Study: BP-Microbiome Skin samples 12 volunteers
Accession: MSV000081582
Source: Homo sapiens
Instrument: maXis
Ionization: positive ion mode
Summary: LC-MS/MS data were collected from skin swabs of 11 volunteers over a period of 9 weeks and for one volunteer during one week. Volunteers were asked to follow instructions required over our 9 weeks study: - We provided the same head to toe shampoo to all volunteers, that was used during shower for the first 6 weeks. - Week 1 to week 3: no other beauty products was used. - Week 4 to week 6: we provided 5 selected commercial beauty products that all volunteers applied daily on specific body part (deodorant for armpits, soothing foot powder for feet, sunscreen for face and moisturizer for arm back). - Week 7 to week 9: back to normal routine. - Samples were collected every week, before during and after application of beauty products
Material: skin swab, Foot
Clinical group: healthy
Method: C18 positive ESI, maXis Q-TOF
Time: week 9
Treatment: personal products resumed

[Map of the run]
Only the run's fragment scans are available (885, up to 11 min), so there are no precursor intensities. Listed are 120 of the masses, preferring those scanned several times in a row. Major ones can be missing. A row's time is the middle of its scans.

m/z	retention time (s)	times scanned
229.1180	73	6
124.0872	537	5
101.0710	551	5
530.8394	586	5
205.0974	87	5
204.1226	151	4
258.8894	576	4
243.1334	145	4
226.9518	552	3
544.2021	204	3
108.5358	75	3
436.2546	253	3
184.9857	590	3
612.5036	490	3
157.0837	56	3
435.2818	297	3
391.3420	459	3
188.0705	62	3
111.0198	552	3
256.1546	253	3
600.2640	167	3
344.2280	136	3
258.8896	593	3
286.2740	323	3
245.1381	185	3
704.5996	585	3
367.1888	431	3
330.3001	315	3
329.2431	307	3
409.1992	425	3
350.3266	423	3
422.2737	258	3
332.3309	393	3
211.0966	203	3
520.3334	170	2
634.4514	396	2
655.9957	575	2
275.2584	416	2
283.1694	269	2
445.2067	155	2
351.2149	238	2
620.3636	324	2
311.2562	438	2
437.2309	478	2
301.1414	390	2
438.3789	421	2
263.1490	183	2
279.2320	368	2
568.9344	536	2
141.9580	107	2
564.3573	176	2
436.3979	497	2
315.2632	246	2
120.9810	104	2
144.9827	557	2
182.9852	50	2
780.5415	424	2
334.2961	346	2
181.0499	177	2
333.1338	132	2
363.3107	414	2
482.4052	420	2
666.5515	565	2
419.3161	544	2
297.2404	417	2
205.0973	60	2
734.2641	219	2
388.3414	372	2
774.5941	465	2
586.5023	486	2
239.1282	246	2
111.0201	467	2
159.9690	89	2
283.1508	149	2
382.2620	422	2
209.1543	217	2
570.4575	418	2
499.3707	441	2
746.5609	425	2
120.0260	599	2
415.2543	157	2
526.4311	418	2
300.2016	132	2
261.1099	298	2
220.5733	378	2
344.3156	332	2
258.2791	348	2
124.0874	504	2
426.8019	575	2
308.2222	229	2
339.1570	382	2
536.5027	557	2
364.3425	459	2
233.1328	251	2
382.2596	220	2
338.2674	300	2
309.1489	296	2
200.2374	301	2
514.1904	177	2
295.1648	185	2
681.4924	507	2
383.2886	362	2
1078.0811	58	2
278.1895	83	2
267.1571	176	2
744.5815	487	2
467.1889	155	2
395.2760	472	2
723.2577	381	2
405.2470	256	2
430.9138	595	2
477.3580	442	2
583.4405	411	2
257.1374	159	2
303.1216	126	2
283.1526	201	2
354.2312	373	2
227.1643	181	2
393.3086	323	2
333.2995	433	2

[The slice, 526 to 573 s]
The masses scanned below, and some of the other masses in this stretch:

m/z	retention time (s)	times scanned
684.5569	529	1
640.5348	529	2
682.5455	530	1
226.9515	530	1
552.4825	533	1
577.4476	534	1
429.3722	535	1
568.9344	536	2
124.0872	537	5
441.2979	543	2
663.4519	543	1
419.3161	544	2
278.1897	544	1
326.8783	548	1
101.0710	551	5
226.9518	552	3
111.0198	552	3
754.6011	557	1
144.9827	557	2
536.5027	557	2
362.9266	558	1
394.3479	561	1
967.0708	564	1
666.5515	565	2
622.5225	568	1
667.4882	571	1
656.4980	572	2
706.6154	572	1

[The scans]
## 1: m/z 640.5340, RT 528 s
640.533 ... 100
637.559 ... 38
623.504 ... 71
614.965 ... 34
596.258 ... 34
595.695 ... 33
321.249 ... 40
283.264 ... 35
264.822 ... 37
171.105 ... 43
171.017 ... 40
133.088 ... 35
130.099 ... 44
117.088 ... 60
Ion formula probably C34H74NO9+. A better scan would help confirm this. Some main peaks are unassigned, so the spectrum may be mixed.

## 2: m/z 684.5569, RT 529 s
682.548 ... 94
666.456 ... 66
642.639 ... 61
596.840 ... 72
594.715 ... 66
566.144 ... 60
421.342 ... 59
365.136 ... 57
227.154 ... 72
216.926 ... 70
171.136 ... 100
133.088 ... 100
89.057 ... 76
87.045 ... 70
Ion formula probably C36H78NO10+. A better scan would help confirm this. Some main peaks are unassigned, so the spectrum may be mixed.

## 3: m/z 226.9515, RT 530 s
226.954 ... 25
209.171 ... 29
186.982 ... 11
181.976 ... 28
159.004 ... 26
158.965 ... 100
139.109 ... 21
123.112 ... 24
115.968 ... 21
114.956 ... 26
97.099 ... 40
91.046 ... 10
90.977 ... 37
Reads as salt cluster ion. A better scan would help confirm this.

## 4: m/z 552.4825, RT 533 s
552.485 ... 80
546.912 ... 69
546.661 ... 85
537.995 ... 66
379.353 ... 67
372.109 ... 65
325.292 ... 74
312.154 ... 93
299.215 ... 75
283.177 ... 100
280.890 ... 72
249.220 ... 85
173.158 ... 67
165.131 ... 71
Ion formula probably C30H66NO7+. A better scan would help confirm this. Some main peaks are unassigned, so the spectrum may be mixed.

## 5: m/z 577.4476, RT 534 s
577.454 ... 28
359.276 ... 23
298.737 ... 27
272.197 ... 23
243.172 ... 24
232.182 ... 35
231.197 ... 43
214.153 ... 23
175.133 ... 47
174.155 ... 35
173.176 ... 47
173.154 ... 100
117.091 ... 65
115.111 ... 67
Ion formula probably C35H61O6+. A better scan would help confirm this. Some main peaks are unassigned, so the spectrum may be mixed.

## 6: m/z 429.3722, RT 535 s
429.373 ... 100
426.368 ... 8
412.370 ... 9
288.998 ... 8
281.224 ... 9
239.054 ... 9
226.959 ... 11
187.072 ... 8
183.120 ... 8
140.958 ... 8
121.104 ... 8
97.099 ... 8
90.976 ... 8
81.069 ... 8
Ion formula probably C29H49O2+.

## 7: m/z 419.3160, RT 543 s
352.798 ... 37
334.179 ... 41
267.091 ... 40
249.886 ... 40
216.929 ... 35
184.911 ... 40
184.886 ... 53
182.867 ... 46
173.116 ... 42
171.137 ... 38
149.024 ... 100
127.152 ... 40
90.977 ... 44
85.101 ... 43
Ion formula probably C26H43O4+. Some main peaks are unassigned, so the spectrum may be mixed.

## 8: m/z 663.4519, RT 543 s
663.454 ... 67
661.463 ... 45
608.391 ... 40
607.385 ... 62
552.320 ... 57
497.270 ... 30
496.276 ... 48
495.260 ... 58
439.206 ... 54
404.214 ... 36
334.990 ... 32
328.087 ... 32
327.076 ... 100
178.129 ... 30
Ion formula probably C42H64O4P+. Some main peaks are unassigned, so the spectrum may be mixed.

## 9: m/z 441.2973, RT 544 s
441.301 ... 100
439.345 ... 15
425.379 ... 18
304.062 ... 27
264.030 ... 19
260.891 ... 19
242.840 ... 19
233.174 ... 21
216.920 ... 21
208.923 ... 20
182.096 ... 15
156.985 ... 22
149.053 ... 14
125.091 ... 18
Ion formula probably C26H42NaO4+. Another ion of the same compound would help confirm this. Some main peaks are unassigned, so the spectrum may be mixed.

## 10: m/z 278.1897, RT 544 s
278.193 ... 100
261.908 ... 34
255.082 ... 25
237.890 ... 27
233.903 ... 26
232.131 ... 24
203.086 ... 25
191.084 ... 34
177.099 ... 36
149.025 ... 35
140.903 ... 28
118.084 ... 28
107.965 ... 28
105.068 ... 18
Ion formula probably C20H24N+. A better scan would help confirm this. Some main peaks are unassigned, so the spectrum may be mixed.

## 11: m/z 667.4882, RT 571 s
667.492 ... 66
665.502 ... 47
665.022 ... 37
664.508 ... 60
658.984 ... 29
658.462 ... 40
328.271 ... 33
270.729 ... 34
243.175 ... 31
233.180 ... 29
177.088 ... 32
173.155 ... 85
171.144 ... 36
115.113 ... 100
Fragments with one fitting formula: 173.155 C10H21O2+, 115.113 C7H15O+. Formula: undetermined. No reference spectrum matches.

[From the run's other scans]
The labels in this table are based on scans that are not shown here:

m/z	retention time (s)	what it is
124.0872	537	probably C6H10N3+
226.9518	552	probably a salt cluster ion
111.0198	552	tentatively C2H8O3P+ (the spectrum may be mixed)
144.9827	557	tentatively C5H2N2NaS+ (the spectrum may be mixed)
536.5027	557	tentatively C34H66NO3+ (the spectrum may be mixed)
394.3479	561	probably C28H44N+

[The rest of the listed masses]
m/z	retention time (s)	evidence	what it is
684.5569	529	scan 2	tentatively C36H78NO10+ (the spectrum may be mixed)
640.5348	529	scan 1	tentatively C34H74NO9+ (the spectrum may be mixed)
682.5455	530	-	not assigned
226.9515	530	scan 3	probably a salt cluster ion
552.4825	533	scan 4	tentatively C30H66NO7+ (the spectrum may be mixed)
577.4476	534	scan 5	tentatively C35H61O6+ (the spectrum may be mixed)
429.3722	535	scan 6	tentatively C29H49O2+
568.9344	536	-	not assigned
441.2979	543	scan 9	tentatively C26H42NaO4+ (the spectrum may be mixed)
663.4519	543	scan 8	tentatively C42H64O4P+ (the spectrum may be mixed)
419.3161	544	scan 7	tentatively C26H43O4+ (the spectrum may be mixed)
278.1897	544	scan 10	tentatively C20H24N+ (the spectrum may be mixed)
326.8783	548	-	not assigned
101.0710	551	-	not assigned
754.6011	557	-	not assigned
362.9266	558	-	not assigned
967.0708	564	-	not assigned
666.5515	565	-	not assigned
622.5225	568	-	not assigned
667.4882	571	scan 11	not assigned
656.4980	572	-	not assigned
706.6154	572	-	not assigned